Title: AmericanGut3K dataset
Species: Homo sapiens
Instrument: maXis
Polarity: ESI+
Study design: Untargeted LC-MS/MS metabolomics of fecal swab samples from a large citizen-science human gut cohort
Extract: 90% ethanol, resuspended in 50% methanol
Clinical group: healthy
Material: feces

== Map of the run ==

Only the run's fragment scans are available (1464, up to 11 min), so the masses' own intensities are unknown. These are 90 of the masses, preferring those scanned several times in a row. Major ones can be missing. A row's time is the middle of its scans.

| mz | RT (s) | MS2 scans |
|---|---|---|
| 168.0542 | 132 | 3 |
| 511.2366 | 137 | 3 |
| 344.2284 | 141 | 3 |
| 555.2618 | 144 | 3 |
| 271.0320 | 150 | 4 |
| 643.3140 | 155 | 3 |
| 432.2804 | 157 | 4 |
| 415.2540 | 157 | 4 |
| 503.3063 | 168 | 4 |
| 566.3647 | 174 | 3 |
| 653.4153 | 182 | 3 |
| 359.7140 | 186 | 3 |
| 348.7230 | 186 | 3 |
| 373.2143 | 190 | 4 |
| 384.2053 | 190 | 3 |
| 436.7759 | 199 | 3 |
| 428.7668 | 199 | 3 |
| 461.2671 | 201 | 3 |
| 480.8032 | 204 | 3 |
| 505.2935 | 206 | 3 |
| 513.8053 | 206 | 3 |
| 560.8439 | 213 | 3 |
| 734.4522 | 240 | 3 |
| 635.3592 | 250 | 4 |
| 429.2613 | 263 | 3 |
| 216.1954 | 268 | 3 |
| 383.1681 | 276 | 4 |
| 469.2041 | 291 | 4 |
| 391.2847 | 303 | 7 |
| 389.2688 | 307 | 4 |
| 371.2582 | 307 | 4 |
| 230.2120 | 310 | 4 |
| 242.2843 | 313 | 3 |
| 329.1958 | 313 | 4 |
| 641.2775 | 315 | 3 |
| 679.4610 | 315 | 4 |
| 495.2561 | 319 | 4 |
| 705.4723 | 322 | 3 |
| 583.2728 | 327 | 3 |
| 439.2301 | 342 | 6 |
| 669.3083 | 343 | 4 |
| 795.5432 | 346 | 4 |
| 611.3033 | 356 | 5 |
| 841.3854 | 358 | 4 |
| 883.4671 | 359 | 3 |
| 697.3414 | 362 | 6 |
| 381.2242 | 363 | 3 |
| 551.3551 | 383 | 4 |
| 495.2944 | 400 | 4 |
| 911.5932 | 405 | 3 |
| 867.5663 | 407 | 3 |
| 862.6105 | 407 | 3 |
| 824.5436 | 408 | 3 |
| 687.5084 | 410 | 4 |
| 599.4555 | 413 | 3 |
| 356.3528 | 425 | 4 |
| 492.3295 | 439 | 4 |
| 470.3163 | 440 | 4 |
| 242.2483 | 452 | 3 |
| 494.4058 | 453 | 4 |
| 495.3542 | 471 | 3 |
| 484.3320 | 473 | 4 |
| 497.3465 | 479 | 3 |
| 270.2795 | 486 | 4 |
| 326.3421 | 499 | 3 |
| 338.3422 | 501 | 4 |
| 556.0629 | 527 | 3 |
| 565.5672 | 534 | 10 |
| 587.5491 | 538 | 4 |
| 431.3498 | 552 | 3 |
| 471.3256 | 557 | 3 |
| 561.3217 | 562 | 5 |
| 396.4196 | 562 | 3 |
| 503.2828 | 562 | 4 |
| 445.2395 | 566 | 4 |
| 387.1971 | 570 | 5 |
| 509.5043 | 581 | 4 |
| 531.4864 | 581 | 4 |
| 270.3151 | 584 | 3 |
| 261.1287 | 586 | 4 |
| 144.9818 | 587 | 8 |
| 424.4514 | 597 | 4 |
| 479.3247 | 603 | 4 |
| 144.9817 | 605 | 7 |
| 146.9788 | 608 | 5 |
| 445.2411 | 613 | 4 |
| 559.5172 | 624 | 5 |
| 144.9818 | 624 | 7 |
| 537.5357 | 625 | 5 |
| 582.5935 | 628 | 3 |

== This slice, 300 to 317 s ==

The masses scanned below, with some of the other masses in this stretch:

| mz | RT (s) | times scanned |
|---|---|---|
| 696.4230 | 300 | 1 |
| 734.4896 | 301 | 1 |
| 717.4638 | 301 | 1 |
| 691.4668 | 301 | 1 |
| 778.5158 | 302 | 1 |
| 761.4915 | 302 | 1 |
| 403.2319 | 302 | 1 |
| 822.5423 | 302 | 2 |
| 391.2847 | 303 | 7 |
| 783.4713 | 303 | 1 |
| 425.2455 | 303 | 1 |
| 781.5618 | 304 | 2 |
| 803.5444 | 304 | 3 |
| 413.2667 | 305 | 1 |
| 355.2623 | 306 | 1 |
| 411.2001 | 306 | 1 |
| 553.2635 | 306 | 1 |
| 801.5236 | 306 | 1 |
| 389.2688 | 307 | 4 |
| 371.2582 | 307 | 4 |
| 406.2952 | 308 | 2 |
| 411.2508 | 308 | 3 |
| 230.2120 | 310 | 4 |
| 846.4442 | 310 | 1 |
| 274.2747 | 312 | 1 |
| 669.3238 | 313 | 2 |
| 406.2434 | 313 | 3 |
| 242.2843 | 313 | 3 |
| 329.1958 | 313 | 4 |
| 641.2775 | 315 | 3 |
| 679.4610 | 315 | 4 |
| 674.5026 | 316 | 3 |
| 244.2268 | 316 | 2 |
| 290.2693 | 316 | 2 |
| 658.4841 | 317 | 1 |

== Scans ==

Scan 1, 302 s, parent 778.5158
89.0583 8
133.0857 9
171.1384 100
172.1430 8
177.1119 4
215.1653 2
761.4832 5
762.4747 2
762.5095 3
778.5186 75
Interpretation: [M+NH4]+ of C36H72O16, probably CCCCCCCC(=O)OCCOCCOCCOCCOCCOCCOCCOCCOCCOCCOCCOCCOCCOCCO. Estimated probability 0.72.
Peak formulas, by exact mass:
- 133.0857: C6H13O3+
- 171.1384: C10H19O2+
- 177.1119: C8H17O4+
- 761.4832: C36H73O16+
- 778.5186: C36H76NO16+ precursor
Candidates for C36H72O16 [M+NH4]+, with the chance of each:
- 0.72 CCCCCCCC(=O)OCCOCCOCCOCCOCCOCCOCCOCCOCCOCCOCCOCCOCCOCCO
- 0.04 CCCCC(CC)C(=O)OCCOCCOCCOCCOCCOCCOCCOCCOCCOCCOCCOCCOCCOCCO
- 0.24 something else

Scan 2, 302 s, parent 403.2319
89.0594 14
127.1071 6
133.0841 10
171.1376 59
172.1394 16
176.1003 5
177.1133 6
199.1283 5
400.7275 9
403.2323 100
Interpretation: Ion formula probably C20H35O8+. Estimated probability 0.61.
Peak formulas, by exact mass:
- 89.0594: C4H9O2+
- 171.1376: C10H19O2+
- 403.2323: C20H35O8+ precursor
Candidates for C20H34O8 [M+H]+, with the chance of each:
- 0.12 C=C(C)COOCCOC(=O)CCC(=O)OCCOC(=O)C(C)CC(C)CC
- 0.88 something else

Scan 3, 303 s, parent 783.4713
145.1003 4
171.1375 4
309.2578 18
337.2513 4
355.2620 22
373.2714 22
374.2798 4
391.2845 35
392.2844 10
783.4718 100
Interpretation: Comes out with scan 1, and together they fit one molecule, C36H72O16, as [M+NH4]+ there and [M+Na]+ here. So this ion is probably C36H72NaO16+.
Peak formulas, by exact mass:
- 145.1003: C11H13+
- 171.1375: C10H19O2+
- 309.2578: C23H33+
- 391.2845: C24H39O4+
- 783.4718: C36H72NaO16+ precursor
Candidates for C36H72O16 [M+Na]+, with the chance of each:
- 0.32 CCCCCCCC(=O)OCCOCCOCCOCCOCCOCCOCCOCCOCCOCCOCCOCCOCCOCCO
- 0.05 CCCCC(CC)C(=O)OCCOCCOCCOCCOCCOCCOCCOCCOCCOCCOCCOCCOCCOCCO
- 0.63 something else

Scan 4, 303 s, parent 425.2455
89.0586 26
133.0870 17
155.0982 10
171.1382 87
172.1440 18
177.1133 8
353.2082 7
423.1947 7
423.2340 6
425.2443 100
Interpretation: Small ions: 171.1382 C10H19O2+, 89.0586 C4H9O2+. Commonly read as 89.0586 (polyethylene glycol unit), though other structures fit.

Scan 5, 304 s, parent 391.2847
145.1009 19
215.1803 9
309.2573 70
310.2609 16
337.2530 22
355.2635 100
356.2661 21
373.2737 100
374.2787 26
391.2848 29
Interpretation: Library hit: 12-Ketolithocholic acid; C24H38O4; [M+H]+; C1(=O)CC2C(CCC3CC(O)CCC32C)C2CCC(C(C)CCC(=O)O)C12C.
Peak formulas, by exact mass:
- 145.1009: C11H13+
- 215.1803: C16H23+
- 309.2573: C23H33+
- 337.2530: C24H33O+
- 355.2635: C24H35O2+
- 373.2737: C24H37O3+
- 391.2848: C24H39O4+ precursor

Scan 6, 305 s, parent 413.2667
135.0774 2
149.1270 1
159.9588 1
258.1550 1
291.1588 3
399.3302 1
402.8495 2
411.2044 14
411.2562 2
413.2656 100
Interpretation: Comes out with scan 5, and the two masses fit one molecule, C24H38O4, as [M+H]+ there and [M+Na]+ here. So this ion is probably C24H38NaO4+.

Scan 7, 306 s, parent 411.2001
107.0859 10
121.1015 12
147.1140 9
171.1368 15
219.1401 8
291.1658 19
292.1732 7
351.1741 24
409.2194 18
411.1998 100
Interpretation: Ion formula probably C19H32NaO8+. This scan alone may not settle the call.

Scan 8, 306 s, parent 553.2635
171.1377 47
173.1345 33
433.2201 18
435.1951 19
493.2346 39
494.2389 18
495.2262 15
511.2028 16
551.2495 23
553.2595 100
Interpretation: Ion formula probably C26H42NaO11+. This scan alone may not settle the call.

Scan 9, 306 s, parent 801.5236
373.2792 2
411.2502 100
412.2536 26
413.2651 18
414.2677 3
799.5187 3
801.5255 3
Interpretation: Ion formula probably C48H72NaO8+. What was isolated is the M+2 isotope of that ion. Estimated probability 0.72.

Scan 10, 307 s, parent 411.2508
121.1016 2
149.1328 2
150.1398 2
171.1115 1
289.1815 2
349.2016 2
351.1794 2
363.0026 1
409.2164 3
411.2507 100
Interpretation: Ion formula probably C24H36NaO4+. This scan alone may not settle the call.

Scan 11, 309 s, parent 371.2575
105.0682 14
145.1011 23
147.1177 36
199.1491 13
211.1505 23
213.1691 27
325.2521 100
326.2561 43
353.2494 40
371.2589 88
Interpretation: Ion formula probably C24H35O3+. This scan alone may not settle the call.

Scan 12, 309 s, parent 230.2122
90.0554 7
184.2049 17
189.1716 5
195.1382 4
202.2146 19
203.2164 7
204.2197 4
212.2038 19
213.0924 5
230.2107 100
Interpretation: Ion formula C13H28NO2+; adduct and structure open. This scan alone may not settle the call.

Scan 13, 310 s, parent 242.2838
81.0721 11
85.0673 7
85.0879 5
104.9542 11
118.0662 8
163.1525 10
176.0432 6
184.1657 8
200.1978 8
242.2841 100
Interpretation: Ion formula probably C16H36N+.

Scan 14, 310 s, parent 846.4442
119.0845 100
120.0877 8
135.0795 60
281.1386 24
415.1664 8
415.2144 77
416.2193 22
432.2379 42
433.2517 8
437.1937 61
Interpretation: Ion formula probably C48H64NO12+. This ion alone may not settle the call. Estimated probability 0.72.
Peak formulas, by exact mass:
- 119.0845: C9H11+
- 135.0795: C9H11O+
- 281.1386: C15H21O5+
- 415.1664: C30H23O2+
- 415.2144: C17H35O11+
- 432.2379: C24H34NO6+
- 433.2517: C32H33O+
- 437.1937: C26H29O6+

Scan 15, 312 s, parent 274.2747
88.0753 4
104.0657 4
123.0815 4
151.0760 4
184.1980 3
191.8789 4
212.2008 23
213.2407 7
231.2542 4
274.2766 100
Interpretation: Candidate ion formulas, none certain: C16H36NO2+ 0.31. Small ions: 88.0753 C4H10NO+.

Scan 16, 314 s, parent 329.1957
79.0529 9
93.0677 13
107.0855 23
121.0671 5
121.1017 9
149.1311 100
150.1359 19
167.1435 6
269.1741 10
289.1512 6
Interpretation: Ion C17H29O6+, likely [M+H]+ of C17H28O6; structure open. This scan alone may not settle the call. Estimated probability 0.73.
Peak formulas, by exact mass:
- 107.0855: C8H11+
- 121.1017: C9H13+
- 149.1311: C11H17+
- 167.1435: C11H19O+
- 269.1741: C15H25O4+

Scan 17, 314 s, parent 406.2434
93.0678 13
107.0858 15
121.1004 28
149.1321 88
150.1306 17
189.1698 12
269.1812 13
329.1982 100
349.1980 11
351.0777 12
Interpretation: Ion formula probably C19H36NO8+.

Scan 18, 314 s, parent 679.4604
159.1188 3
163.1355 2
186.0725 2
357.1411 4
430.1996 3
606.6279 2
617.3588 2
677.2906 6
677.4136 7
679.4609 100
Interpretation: Ion formula probably C33H68NaO12+. This ion alone may not settle the call.

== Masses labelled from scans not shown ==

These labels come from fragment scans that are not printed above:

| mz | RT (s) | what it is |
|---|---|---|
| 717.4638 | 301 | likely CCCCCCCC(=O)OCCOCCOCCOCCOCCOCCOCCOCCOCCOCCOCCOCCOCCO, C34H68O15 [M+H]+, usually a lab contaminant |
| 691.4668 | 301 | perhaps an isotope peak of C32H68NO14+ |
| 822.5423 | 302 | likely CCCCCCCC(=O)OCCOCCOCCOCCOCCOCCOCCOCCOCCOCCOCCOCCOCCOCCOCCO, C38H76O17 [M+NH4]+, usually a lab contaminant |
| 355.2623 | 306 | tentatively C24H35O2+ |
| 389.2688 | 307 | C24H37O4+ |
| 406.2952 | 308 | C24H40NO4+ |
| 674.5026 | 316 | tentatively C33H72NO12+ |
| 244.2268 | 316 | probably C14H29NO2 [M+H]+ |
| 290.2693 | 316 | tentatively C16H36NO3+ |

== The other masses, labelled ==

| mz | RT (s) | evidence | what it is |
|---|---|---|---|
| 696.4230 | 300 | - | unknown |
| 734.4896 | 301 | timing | probably [M+NH4]+ of the molecule that gives 717.4638 (C34H68O15), usually a lab contaminant |
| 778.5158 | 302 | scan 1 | likely CCCCCCCC(=O)OCCOCCOCCOCCOCCOCCOCCOCCOCCOCCOCCOCCOCCOCCO, C36H72O16 [M+NH4]+, usually a lab contaminant |
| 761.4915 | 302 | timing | probably [M+H]+ of the molecule that gives 778.5158 (C36H72O16), usually a lab contaminant |
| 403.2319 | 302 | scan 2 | tentatively C20H35O8+ |
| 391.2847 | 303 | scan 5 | putatively 12-Ketolithocholic acid, C24H38O4 [M+H]+ |
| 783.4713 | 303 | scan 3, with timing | probably [M+Na]+ of the molecule that gives 778.5158 (C36H72O16), usually a lab contaminant |
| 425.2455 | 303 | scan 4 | unknown |
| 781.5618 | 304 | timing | probably [2M+H]+ of the molecule that gives 391.2847 (putatively 12-Ketolithocholic acid) |
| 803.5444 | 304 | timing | probably [2M+Na]+ of the molecule that gives 391.2847 (putatively 12-Ketolithocholic acid) |
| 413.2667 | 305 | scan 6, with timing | probably [M+Na]+ of the molecule that gives 391.2847 (putatively 12-Ketolithocholic acid) |
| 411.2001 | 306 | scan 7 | tentatively C19H32NaO8+ |
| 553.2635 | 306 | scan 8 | tentatively C26H42NaO11+ |
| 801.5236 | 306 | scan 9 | perhaps an isotope peak of C48H72NaO8+ |
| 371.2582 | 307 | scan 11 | tentatively C24H35O3+ |
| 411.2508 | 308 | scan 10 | tentatively C24H36NaO4+ |
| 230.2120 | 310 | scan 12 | probably C13H28NO2+ |
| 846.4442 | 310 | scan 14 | tentatively C48H64NO12+ |
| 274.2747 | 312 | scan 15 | unknown |
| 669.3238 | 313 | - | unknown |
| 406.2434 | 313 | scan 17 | tentatively C19H36NO8+ |
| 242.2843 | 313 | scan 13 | tentatively C16H36N+ |
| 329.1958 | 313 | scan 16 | probably C17H28O6 [M+H]+ |
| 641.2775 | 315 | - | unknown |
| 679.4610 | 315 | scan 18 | tentatively C33H68NaO12+ |
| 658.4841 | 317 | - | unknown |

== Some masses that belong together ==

- At 301 s, 2 masses probably come from one molecule, likely CCCCCCCC(=O)OCCOCCOCCOCCOCCOCCOCCOCCOCCOCCOCCOCCOCCO (C34H68O15), usually a lab contaminant: 717.4638 [M+H]+ and 734.4896 [M+NH4]+.
- At 302 s, 3 masses probably come from one molecule, likely CCCCCCCC(=O)OCCOCCOCCOCCOCCOCCOCCOCCOCCOCCOCCOCCOCCOCCO (C36H72O16), usually a lab contaminant: 778.5158 [M+NH4]+, 761.4915 [M+H]+ and 783.4713 [M+Na]+.
- At 303 s, 4 masses probably come from one molecule, putatively 12-Ketolithocholic acid (C24H38O4): 391.2847 [M+H]+, 413.2667 [M+Na]+, 781.5618 [2M+H]+ and 803.5444 [2M+Na]+.